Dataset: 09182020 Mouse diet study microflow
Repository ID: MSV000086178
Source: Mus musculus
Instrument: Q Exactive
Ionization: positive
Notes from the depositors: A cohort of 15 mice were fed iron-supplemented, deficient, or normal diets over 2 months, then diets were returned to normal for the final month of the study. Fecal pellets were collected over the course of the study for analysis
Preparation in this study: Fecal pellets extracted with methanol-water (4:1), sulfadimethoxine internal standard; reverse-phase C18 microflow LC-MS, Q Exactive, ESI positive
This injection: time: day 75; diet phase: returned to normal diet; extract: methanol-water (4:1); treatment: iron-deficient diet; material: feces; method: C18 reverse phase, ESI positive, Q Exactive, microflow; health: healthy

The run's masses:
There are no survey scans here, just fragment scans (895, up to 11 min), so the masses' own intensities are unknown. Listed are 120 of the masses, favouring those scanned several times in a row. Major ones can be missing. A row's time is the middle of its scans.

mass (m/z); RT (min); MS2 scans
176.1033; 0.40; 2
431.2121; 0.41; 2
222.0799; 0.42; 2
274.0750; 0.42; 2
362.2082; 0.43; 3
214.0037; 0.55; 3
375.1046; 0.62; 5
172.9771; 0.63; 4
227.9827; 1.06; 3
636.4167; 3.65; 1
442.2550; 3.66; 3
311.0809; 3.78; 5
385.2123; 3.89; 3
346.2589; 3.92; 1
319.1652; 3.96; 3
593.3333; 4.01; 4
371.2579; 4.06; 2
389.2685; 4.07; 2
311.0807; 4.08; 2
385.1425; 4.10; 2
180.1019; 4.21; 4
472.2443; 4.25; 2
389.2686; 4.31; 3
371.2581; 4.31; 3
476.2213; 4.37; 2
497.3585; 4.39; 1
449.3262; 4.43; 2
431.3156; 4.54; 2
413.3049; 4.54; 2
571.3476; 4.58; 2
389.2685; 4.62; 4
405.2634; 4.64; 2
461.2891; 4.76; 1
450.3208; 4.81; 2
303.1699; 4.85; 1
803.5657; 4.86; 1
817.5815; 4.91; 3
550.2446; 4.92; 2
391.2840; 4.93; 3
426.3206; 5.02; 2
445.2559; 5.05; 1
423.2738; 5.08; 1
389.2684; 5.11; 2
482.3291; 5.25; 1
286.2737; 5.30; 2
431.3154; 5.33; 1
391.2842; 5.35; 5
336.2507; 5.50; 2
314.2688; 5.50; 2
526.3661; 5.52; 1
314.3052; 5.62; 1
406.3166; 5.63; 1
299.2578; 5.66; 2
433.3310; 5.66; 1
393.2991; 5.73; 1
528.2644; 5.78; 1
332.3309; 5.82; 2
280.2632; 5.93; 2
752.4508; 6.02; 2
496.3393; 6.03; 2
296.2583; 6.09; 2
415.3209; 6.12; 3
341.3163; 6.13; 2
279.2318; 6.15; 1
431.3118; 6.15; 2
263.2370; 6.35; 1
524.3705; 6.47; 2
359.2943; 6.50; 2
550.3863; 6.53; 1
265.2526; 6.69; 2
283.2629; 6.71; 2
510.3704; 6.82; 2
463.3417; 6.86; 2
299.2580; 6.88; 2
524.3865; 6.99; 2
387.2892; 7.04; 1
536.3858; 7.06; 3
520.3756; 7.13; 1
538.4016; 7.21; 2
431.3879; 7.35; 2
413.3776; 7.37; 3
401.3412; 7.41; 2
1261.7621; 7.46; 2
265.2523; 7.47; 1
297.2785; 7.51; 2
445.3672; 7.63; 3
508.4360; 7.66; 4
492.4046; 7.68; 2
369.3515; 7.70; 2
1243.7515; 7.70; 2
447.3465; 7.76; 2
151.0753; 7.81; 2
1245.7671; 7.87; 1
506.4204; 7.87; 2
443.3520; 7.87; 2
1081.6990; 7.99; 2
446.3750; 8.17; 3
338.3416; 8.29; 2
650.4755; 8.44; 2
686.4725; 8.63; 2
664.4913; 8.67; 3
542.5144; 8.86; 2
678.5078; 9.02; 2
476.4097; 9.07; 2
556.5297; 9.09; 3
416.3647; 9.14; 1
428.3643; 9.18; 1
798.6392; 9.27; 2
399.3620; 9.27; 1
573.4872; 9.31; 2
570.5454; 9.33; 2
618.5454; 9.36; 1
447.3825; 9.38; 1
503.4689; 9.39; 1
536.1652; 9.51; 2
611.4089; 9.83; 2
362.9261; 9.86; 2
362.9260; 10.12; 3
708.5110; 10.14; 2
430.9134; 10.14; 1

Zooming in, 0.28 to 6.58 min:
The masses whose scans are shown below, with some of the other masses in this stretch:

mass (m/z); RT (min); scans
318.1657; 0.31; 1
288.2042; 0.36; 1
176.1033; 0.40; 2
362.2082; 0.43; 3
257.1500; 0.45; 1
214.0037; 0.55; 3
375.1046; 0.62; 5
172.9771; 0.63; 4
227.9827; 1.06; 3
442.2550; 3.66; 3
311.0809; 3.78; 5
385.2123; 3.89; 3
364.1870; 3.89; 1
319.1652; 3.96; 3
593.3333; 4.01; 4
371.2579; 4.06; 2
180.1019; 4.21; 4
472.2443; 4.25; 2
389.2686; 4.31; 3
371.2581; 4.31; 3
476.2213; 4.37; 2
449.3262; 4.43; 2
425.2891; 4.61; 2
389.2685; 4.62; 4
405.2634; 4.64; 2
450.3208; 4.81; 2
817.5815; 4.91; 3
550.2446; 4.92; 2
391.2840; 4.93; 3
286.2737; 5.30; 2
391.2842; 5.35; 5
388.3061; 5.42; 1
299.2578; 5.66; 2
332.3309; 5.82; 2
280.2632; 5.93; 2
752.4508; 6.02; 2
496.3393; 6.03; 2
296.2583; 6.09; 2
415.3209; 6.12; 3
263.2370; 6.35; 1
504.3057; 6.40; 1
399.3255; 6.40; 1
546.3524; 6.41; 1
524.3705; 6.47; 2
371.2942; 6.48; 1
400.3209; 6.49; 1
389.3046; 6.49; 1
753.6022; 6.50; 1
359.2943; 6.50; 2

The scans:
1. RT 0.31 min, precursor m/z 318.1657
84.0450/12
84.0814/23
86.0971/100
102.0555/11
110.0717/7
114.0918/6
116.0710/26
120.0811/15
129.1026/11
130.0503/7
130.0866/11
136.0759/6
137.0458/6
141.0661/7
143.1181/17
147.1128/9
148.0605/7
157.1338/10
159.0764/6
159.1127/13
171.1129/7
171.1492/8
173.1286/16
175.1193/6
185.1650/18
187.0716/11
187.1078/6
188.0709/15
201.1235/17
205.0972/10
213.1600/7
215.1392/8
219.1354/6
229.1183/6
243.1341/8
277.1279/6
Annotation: Ion C13H24N3O6+, likely [M+H]+ of C13H23N3O6; structure open. Estimated probability 0.99.
Fragment ions:
  243.1341 = C11H19N2O4+ loss of C2H5NO2
  229.1183 = C10H17N2O4+ loss of C3H7NO2
  215.1392 = C10H19N2O3+
  213.1600 = C11H21N2O2+
  205.0972 = C11H13N2O2+
  201.1235 = C9H17N2O3+
  188.0709 = C11H10NO2+
  187.1078 = C8H15N2O3+
  187.0716 = C7H11N2O4+
  185.1650 = C10H21N2O+
  173.1286 = C8H17N2O2+
  171.1492 = C9H19N2O+
  171.1129 = C8H15N2O2+
  159.1127 = C7H15N2O2+
  159.0764 = C6H11N2O3+
  157.1338 = C8H17N2O+
  148.0605 = C5H10NO4+
  147.1128 = C6H15N2O2+
  143.1181 = C7H15N2O+
  141.0661 = C6H9N2O2+
  136.0759 = C8H10NO+
  130.0866 = C6H12NO2+
  130.0503 = C5H8NO3+
  129.1026 = C6H13N2O+
  120.0811 = C8H10N+
  116.0710 = C5H10NO2+
  114.0918 = C6H12NO+
  110.0717 = C5H8N3+
  102.0555 = C4H8NO2+
  86.0971 = C5H12N+
  84.0814 = C5H10N+
  84.0450 = C4H6NO+
Ranked candidates for C13H23N3O6 [M+H]+:
  Leu-Gly-Glu, CC(C)CC(N)C(=O)NCC(=O)NC(CCC(=O)O)C(=O)O: 0.08
  Gly-Glu-Leu, CC(C)CC(NC(=O)C(CCC(=O)O)NC(=O)CN)C(=O)O: 0.03
  Leu-Glu-Gly, CC(C)CC(N)C(=O)NC(CCC(=O)O)C(=O)NCC(=O)O: 0.03
  other: 0.86

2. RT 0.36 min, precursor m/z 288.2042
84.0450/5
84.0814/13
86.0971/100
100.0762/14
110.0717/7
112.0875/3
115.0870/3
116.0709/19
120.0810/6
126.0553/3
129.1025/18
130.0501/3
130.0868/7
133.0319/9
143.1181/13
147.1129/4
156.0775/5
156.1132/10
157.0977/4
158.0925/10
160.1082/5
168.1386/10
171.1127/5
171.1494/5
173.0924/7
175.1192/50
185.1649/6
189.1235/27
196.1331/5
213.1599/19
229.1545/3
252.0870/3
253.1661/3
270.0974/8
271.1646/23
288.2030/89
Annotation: Ion C12H26N5O3+, likely [M+H]+ of C12H25N5O3; structure open. Estimated probability 0.91. Class: Carboxylic acids and derivatives.
Fragment ions:
  288.2030 = C12H26N5O3+ (precursor)
  213.1599 = C11H21N2O2+ loss of CH5N3O
  189.1235 = C8H17N2O3+ loss of C4H9N3
  185.1649 = C10H21N2O+
  175.1192 = C6H15N4O2+
  173.0924 = C7H13N2O3+
  171.1494 = C9H19N2O+
  171.1127 = C8H15N2O2+
  168.1386 = C10H18NO+
  160.1082 = C6H14N3O2+
  158.0925 = C6H12N3O2+
  156.1132 = C7H14N3O+
  156.0775 = C6H10N3O2+
  147.1129 = C6H15N2O2+
  143.1181 = C7H15N2O+
  130.0868 = C6H12NO2+
  129.1025 = C6H13N2O+
  120.0810 = C8H10N+
  116.0709 = C5H10NO2+
  110.0717 = C5H8N3+
  100.0762 = C5H10NO+
  86.0971 = C5H12N+
  84.0814 = C5H10N+
  84.0450 = C4H6NO+
Ranked candidates for C12H25N5O3 [M+H]+:
  LR dipeptide, CC(C)CC(N)C(=O)NC(CCCN=C(N)N)C(=O)O: 0.24
  isoleucylarginine, CCC(C)C(N)C(=O)NC(CCCN=C(N)N)C(=O)O: 0.13
  other: 0.63

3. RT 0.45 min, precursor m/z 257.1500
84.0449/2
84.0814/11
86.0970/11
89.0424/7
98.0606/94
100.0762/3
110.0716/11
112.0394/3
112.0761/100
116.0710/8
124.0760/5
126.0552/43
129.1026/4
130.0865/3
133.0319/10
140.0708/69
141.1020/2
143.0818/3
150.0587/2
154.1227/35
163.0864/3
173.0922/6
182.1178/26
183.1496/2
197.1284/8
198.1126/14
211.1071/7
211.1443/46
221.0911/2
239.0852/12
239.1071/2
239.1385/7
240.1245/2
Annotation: Best ion formula, uncertain: C12H21N2O4+. Estimated probability 0.54. Class: Carboxylic acids and derivatives.
Fragment ions:
  239.1385 = C12H19N2O3+ loss of H2O
  211.1443 = C11H19N2O2+ loss of CH2O2
  211.1071 = C10H15N2O3+ loss of C2H6O
  198.1126 = C10H16NO3+ loss of C2H5NO
  197.1284 = C10H17N2O2+ loss of C2H4O2
  182.1178 = C10H16NO2+ loss of C2H5NO2
  173.0922 = C7H13N2O3+ loss of C5H8O
  154.1227 = C9H16NO+
  140.0708 = C7H10NO2+
  126.0552 = C6H8NO2+
  124.0760 = C7H10NO+
  116.0710 = C5H10NO2+
  112.0761 = C6H10NO+
  98.0606 = C5H8NO+
  86.0970 = C5H12N+
  84.0814 = C5H10N+

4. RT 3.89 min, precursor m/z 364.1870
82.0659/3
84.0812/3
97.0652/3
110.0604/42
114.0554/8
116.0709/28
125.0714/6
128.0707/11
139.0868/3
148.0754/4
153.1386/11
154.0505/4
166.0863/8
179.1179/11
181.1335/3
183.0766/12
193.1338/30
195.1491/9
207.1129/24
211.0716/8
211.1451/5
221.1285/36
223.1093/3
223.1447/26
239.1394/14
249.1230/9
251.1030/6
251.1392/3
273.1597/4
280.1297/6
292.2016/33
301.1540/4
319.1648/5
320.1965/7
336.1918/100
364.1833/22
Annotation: Ion formula C18H26N3O5+; adduct and structure open. Estimated probability 0.92.
Fragment ions:
  364.1833 = C18H26N3O5+ (precursor)
  336.1918 = C17H26N3O4+ loss of CO
  320.1965 = C17H26N3O3+ loss of CO2
  319.1648 = C17H23N2O4+ loss of CH3NO
  292.2016 = C16H26N3O2+ loss of C2O3
  280.1297 = C13H18N3O4+ loss of C5H8O
  251.1030 = C12H15N2O4+
  249.1230 = C13H17N2O3+
  239.1394 = C12H19N2O3+
  223.1447 = C12H19N2O2+
  221.1285 = C12H17N2O2+
  211.1451 = C11H19N2O2+
  211.0716 = C9H11N2O4+
  207.1129 = C11H15N2O2+
  195.1491 = C11H19N2O+
  193.1338 = C11H17N2O+
  183.0766 = C8H11N2O3+
  179.1179 = C10H15N2O+
  166.0863 = C9H12NO2+
  154.0505 = C7H8NO3+
  153.1386 = C9H17N2+
  148.0754 = C9H10NO+
  128.0707 = C6H10NO2+
  125.0714 = C6H9N2O+
  116.0709 = C5H10NO2+
  114.0554 = C5H8NO2+
  110.0604 = C6H8NO+

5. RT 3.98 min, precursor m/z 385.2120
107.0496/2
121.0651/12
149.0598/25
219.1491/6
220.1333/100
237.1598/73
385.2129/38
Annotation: Ion formula C22H29N2O4+; adduct and structure open. Estimated probability 0.99.
Fragment ions:
  385.2129 = C22H29N2O4+ (precursor)
  237.1598 = C13H21N2O2+
  220.1333 = C13H18NO2+
  219.1491 = C13H19N2O+
  149.0598 = C9H9O2+
  121.0651 = C8H9O+

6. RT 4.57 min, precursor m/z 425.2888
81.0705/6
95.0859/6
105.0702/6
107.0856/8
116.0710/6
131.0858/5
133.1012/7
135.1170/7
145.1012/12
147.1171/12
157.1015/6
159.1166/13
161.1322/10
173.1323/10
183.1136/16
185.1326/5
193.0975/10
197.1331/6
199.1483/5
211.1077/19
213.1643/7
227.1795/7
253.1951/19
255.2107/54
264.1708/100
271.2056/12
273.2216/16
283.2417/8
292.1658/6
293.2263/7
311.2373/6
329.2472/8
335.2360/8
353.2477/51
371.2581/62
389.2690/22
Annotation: Ion C24H41O6+, likely [M+H]+ of C24H40O6; structure open.

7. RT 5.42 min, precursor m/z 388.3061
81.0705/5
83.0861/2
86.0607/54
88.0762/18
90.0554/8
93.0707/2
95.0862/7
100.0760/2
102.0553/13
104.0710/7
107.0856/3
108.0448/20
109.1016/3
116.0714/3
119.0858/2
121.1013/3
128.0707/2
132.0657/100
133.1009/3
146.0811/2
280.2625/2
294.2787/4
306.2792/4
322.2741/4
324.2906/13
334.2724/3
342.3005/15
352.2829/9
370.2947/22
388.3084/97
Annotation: Ion C21H42NO5+, likely [M+H]+ of C21H41NO5; structure open. Estimated probability 0.83.
Fragment ions:
  388.3084 = C21H42NO5+ (precursor)
  370.2947 = C21H40NO4+ loss of H2O
  342.3005 = C20H40NO3+ loss of CH2O2
  324.2906 = C20H38NO2+ loss of CH2O2 + H2O
  306.2792 = C20H36NO+
  132.0657 = C5H10NO3+
  108.0448 = C6H6NO+
  104.0710 = C4H10NO2+
  102.0553 = C4H8NO2+
  95.0862 = C7H11+
  90.0554 = C3H8NO2+
  88.0762 = C4H10NO+
  86.0607 = C4H8NO+
  81.0705 = C6H9+

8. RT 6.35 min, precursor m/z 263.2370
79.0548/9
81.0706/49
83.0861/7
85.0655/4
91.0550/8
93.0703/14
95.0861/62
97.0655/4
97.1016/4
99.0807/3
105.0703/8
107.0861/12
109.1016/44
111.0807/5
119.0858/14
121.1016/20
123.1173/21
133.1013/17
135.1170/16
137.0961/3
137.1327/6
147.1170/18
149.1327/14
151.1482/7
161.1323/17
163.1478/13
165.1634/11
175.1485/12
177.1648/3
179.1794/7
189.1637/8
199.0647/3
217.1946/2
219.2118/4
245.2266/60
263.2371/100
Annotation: Ion formula C18H31O+; adduct and structure open. Estimated probability 1.00. Class: Fatty Acyls.
Fragment ions:
  263.2371 = C18H31O+ (precursor)
  245.2266 = C18H29+ loss of H2O
  219.2118 = C16H27+ loss of C2H4O
  189.1637 = C14H21+ loss of C4H10O
  179.1794 = C13H23+ loss of C5H8O
  177.1648 = C13H21+ loss of C5H10O
  175.1485 = C13H19+ loss of C5H12O
  165.1634 = C12H21+ loss of C6H10O
  163.1478 = C12H19+
  161.1323 = C12H17+
  151.1482 = C11H19+
  149.1327 = C11H17+
  147.1170 = C11H15+
  137.1327 = C10H17+
  137.0961 = C9H13O+
  135.1170 = C10H15+
  133.1013 = C10H13+
  123.1173 = C9H15+
  121.1016 = C9H13+
  119.0858 = C9H11+
  111.0807 = C7H11O+
  109.1016 = C8H13+
  107.0861 = C8H11+
  105.0703 = C8H9+
  99.0807 = C6H11O+
  97.1016 = C7H13+
  97.0655 = C6H9O+
  95.0861 = C7H11+
  93.0703 = C7H9+
  91.0550 = C7H7+
  85.0655 = C5H9O+
  83.0861 = C6H11+
  81.0706 = C6H9+
  79.0548 = C6H7+

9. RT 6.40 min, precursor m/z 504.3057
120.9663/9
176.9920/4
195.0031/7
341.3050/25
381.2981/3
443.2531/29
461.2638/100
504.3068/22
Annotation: C23H48NO7P, seen as [M+Na]+: LPE 18:0.
Fragment ions:
  504.3068 = C23H48NNaO7P+ (precursor)
  461.2638 = C21H43NaO7P+ loss of C2H5N
  443.2531 = C21H41NaO6P+ loss of C2H7NO
  381.2981 = C21H42NaO4+
  341.3050 = C21H41O3+
  195.0031 = C3H9NaO6P+
  176.9920 = C3H7NaO5P+

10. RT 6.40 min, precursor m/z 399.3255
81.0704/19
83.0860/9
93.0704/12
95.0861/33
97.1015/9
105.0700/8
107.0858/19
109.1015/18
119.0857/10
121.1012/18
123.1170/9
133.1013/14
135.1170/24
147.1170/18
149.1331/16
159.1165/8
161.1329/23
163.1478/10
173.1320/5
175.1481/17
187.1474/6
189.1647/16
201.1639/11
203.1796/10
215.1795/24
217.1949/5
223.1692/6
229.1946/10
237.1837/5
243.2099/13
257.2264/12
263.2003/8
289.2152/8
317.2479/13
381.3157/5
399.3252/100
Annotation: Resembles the [M+H-2H2O]+ spectrum of ChenoDeoxyCholic acid (CC(CCC(=O)O)C1CCC2C3C(O)CC4CC(O)CCC4(C)C3CCC12C, m/z 357.2788); the precursor differs by +C3H6. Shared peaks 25, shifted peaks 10. That gives C27H43O2+. Treat the relationship as a lead only.
Fragment ions:
  399.3252 = C27H43O2+ (precursor)
  381.3157 = C27H41O+ loss of H2O
  317.2479 = C21H33O2+ loss of C6H10
  263.2003 = C17H27O2+
  257.2264 = C19H29+
  229.1946 = C17H25+
  223.1692 = C14H23O2+
  217.1949 = C16H25+
  215.1795 = C16H23+
  203.1796 = C15H23+
  201.1639 = C15H21+
  189.1647 = C14H21+
  175.1481 = C13H19+
  173.1320 = C13H17+
  163.1478 = C12H19+
  161.1329 = C12H17+
  159.1165 = C12H15+
  149.1331 = C11H17+
  147.1170 = C11H15+
  135.1170 = C10H15+
  133.1013 = C10H13+
  123.1170 = C9H15+
  121.1012 = C9H13+
  119.0857 = C9H11+
  109.1015 = C8H13+
  107.0858 = C8H11+
  105.0700 = C8H9+
  97.1015 = C7H13+
  95.0861 = C7H11+
  93.0704 = C7H9+
  83.0860 = C6H11+
  81.0704 = C6H9+

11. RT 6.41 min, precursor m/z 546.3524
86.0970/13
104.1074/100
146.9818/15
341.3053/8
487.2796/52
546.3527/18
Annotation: [M+Na]+ of LPC 18:0, C26H54NO7P; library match, given at the level the spectrum supports.
Fragment ions:
  546.3527 = C26H54NNaO7P+ (precursor)
  487.2796 = C23H45NaO7P+ loss of C3H9N
  341.3053 = C21H41O3+
  146.9818 = C2H5NaO4P+
  104.1074 = C5H14NO+
  86.0970 = C5H12N+

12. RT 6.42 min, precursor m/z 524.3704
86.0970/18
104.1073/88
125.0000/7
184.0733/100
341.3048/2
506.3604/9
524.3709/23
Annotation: Appears at about the same time as scan 11, and the two masses fit one molecule, C26H54NO7P, as [M+Na]+ there and [M+H]+ here. lysophosphatidylcholine; LPC 18:0; C26H54NO7P; [M+H]+. The spectrum gives chain length, not branching or attachment site.
Fragment ions:
  524.3709 = C26H55NO7P+ (precursor)
  506.3604 = C26H53NO6P+ loss of H2O
  184.0733 = C5H15NO4P+
  125.0000 = C2H6O4P+
  104.1073 = C5H14NO+
  86.0970 = C5H12N+

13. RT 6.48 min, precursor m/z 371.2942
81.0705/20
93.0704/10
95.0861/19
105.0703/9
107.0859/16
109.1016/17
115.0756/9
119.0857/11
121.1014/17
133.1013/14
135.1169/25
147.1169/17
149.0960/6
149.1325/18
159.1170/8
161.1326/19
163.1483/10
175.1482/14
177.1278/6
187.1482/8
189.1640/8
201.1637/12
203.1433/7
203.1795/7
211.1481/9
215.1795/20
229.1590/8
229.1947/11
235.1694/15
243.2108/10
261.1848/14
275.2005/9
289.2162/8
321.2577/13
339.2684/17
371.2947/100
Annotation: Ion formula C25H39O2+; adduct and structure open. Estimated probability 1.00. Class: Steroids and steroid derivatives.
Fragment ions:
  371.2947 = C25H39O2+ (precursor)
  339.2684 = C24H35O+ loss of CH4O
  321.2577 = C24H33+
  289.2162 = C19H29O2+ loss of C6H10
  275.2005 = C18H27O2+ loss of C7H12
  261.1848 = C17H25O2+
  243.2108 = C18H27+
  235.1694 = C15H23O2+
  229.1947 = C17H25+
  229.1590 = C16H21O+
  215.1795 = C16H23+
  211.1481 = C16H19+
  203.1795 = C15H23+
  203.1433 = C14H19O+
  201.1637 = C15H21+
  189.1640 = C14H21+
  187.1482 = C14H19+
  177.1278 = C12H17O+
  175.1482 = C13H19+
  163.1483 = C12H19+
  161.1326 = C12H17+
  159.1170 = C12H15+
  149.1325 = C11H17+
  149.0960 = C10H13O+
  147.1169 = C11H15+
  135.1169 = C10H15+
  133.1013 = C10H13+
  121.1014 = C9H13+
  119.0857 = C9H11+
  115.0756 = C6H11O2+
  109.1016 = C8H13+
  107.0859 = C8H11+
  105.0703 = C8H9+
  95.0861 = C7H11+
  93.0704 = C7H9+
  81.0705 = C6H9+

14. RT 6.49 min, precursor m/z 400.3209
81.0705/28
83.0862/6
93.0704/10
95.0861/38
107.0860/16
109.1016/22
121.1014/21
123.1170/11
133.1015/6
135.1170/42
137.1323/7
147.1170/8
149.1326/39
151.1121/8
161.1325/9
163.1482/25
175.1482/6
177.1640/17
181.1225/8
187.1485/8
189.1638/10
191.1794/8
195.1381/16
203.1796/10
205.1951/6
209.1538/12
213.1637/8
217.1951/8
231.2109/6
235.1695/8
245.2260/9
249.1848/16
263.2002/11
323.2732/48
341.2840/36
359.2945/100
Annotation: Ion formula C26H42NO2+; adduct and structure open. Estimated probability 0.97. Class: Steroids and steroid derivatives.
Fragment ions:
  359.2945 = C24H39O2+ loss of C2H3N
  341.2840 = C24H37O+ loss of C2H5NO
  323.2732 = C24H35+ loss of C2H7NO2
  263.2002 = C17H27O2+
  249.1848 = C16H25O2+
  245.2260 = C18H29+
  235.1695 = C15H23O2+
  231.2109 = C17H27+
  217.1951 = C16H25+
  213.1637 = C16H21+
  209.1538 = C13H21O2+
  205.1951 = C15H25+
  203.1796 = C15H23+
  195.1381 = C12H19O2+
  191.1794 = C14H23+
  189.1638 = C14H21+
  187.1485 = C14H19+
  181.1225 = C11H17O2+
  177.1640 = C13H21+
  175.1482 = C13H19+
  163.1482 = C12H19+
  161.1325 = C12H17+
  151.1121 = C10H15O+
  149.1326 = C11H17+
  147.1170 = C11H15+
  137.1323 = C10H17+
  135.1170 = C10H15+
  133.1015 = C10H13+
  123.1170 = C9H15+
  121.1014 = C9H13+
  109.1016 = C8H13+
  107.0860 = C8H11+
  95.0861 = C7H11+
  93.0704 = C7H9+
  83.0862 = C6H11+
  81.0705 = C6H9+

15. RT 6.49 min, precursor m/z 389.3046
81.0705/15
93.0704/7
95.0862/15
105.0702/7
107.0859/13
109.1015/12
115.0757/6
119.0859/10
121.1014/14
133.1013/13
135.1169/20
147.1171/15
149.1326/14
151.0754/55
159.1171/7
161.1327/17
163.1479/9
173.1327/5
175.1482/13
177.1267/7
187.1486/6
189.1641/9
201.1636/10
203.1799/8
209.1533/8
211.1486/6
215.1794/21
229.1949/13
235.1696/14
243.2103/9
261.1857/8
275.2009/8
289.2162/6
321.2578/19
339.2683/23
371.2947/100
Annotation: Ion formula C25H41O3+; adduct and structure open. Estimated probability 1.00. Class: Steroids and steroid derivatives.
Fragment ions:
  371.2947 = C25H39O2+ loss of H2O
  339.2683 = C24H35O+
  321.2578 = C24H33+
  289.2162 = C19H29O2+
  275.2009 = C18H27O2+
  261.1857 = C17H25O2+
  243.2103 = C18H27+
  235.1696 = C15H23O2+
  229.1949 = C17H25+
  215.1794 = C16H23+
  211.1486 = C16H19+
  209.1533 = C13H21O2+
  203.1799 = C15H23+
  201.1636 = C15H21+
  189.1641 = C14H21+
  187.1486 = C14H19+
  177.1267 = C12H17O+
  175.1482 = C13H19+
  173.1327 = C13H17+
  163.1479 = C12H19+
  161.1327 = C12H17+
  159.1171 = C12H15+
  151.0754 = C9H11O2+
  149.1326 = C11H17+
  147.1171 = C11H15+
  135.1169 = C10H15+
  133.1013 = C10H13+
  121.1014 = C9H13+
  119.0859 = C9H11+
  115.0757 = C6H11O2+
  109.1015 = C8H13+
  107.0859 = C8H11+
  105.0702 = C8H9+
  95.0862 = C7H11+
  93.0704 = C7H9+
  81.0705 = C6H9+
Ranked candidates for C25H42O4 [M+H-H2O]+:
  Methyl Deoxycholate, COC(=O)CCC(C)C1CCC2C3CCC4CC(O)CCC4(C)C3CC(O)C12C: 0.23
  COC1CCC2(C)C(CCC3C2CC(O)C2(C)C(C(C)CCC(=O)O)CCC32)C1: 0.03
  other: 0.74

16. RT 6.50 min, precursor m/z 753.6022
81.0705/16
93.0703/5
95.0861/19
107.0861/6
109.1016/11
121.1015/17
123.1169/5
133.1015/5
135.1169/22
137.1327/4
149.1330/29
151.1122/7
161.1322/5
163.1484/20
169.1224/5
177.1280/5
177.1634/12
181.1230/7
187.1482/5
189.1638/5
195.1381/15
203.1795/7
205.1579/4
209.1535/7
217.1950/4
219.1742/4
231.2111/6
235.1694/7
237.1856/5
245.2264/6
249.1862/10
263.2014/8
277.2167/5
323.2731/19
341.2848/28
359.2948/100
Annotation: Ion formula C48H81O6+; adduct and structure open. Estimated probability 1.00.
Fragment ions:
  359.2948 = C24H39O2+
  341.2848 = C24H37O+
  323.2731 = C24H35+
  277.2167 = C18H29O2+
  263.2014 = C17H27O2+
  249.1862 = C16H25O2+
  245.2264 = C18H29+
  237.1856 = C15H25O2+
  235.1694 = C15H23O2+
  231.2111 = C17H27+
  219.1742 = C15H23O+
  217.1950 = C16H25+
  209.1535 = C13H21O2+
  203.1795 = C15H23+
  195.1381 = C12H19O2+
  189.1638 = C14H21+
  187.1482 = C14H19+
  181.1230 = C11H17O2+
  177.1634 = C13H21+
  177.1280 = C12H17O+
  169.1224 = C10H17O2+
  163.1484 = C12H19+
  161.1322 = C12H17+
  151.1122 = C10H15O+
  149.1330 = C11H17+
  135.1169 = C10H15+
  133.1015 = C10H13+
  123.1169 = C9H15+
  121.1015 = C9H13+
  109.1016 = C8H13+
  107.0861 = C8H11+
  95.0861 = C7H11+
  93.0703 = C7H9+
  81.0705 = C6H9+

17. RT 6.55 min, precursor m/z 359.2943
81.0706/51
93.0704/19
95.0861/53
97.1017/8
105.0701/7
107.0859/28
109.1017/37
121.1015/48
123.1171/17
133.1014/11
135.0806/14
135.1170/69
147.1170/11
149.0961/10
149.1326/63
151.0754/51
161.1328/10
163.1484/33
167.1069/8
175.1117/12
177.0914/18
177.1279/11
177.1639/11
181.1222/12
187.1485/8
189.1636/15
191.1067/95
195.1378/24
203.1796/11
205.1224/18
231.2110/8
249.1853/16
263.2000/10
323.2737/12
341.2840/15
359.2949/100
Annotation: Ion formula C24H39O2+; adduct and structure open. Estimated probability 1.00. Class: Steroids and steroid derivatives.
Fragment ions:
  359.2949 = C24H39O2+ (precursor)
  341.2840 = C24H37O+ loss of H2O
  323.2737 = C24H35+ loss of 2 H2O
  249.1853 = C16H25O2+
  231.2110 = C17H27+
  205.1224 = C13H17O2+
  203.1796 = C15H23+
  195.1378 = C12H19O2+
  191.1067 = C12H15O2+
  189.1636 = C14H21+
  187.1485 = C14H19+
  181.1222 = C11H17O2+
  177.1639 = C13H21+
  177.1279 = C12H17O+
  177.0914 = C11H13O2+
  175.1117 = C12H15O+
  167.1069 = C10H15O2+
  163.1484 = C12H19+
  161.1328 = C12H17+
  151.0754 = C9H11O2+
  149.1326 = C11H17+
  149.0961 = C10H13O+
  147.1170 = C11H15+
  135.1170 = C10H15+
  135.0806 = C9H11O+
  133.1014 = C10H13+
  123.1171 = C9H15+
  121.1015 = C9H13+
  109.1017 = C8H13+
  107.0859 = C8H11+
  105.0701 = C8H9+
  97.1017 = C7H13+
  95.0861 = C7H11+
  93.0704 = C7H9+
  81.0706 = C6H9+

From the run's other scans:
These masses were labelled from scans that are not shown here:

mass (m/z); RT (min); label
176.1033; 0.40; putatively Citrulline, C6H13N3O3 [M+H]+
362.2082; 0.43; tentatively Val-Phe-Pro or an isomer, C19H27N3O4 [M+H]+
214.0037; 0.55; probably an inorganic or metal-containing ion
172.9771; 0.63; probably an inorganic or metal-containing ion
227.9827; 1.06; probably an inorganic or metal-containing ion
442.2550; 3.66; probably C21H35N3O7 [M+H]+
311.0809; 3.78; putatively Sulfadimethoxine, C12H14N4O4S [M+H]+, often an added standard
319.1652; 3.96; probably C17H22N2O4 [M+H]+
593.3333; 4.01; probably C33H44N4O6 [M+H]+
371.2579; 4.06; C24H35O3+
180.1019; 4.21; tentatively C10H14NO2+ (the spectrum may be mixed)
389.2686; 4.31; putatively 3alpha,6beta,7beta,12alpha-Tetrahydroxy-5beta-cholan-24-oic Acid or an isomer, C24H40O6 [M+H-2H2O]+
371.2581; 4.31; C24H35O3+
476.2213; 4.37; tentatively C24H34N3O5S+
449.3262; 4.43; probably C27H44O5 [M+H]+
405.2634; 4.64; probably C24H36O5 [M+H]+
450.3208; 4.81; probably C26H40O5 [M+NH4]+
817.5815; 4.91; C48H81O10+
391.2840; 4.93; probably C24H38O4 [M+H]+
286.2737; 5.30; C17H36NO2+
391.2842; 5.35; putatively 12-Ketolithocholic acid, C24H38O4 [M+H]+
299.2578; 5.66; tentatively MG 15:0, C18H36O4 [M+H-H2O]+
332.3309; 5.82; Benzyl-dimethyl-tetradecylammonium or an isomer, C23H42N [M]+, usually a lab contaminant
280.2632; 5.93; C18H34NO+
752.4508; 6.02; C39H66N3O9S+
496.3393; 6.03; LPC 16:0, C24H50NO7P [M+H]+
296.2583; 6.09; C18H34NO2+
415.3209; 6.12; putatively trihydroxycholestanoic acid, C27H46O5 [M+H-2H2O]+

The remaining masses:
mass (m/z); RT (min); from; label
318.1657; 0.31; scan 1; probably C13H23N3O6 [M+H]+
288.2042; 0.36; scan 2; probably C12H25N5O3 [M+H]+
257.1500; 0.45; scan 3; tentatively C12H21N2O4+
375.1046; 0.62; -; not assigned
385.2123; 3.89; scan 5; C22H29N2O4+
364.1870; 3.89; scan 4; C18H26N3O5+
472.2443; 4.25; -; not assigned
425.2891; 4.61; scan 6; probably C24H40O6 [M+H]+
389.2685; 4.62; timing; probably [M+H-2H2O]+ of the molecule that gives 425.2891 (C24H40O6)
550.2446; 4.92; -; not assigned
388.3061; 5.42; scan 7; probably C21H41NO5 [M+H]+
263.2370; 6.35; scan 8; C18H31O+
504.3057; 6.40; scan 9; putatively LPE 18:0, C23H48NO7P [M+Na]+
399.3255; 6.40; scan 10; C27H43O2+
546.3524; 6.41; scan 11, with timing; probably [M+Na]+ of the molecule that gives 524.3705 (LPC 18:0)
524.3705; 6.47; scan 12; LPC 18:0, C26H54NO7P [M+H]+
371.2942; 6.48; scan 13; C25H39O2+
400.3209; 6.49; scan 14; C26H42NO2+
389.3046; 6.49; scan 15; C25H41O3+
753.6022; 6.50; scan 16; C48H81O6+
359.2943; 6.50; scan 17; C24H39O2+

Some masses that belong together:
- At 4.61 min, 2 masses probably come from one molecule, C24H40O6: 425.2891 [M+H]+ and 389.2685 [M+H-2H2O]+.
- At 6.47 min, 2 masses probably come from one molecule, LPC 18:0 (C26H54NO7P): 524.3705 [M+H]+ and 546.3524 [M+Na]+.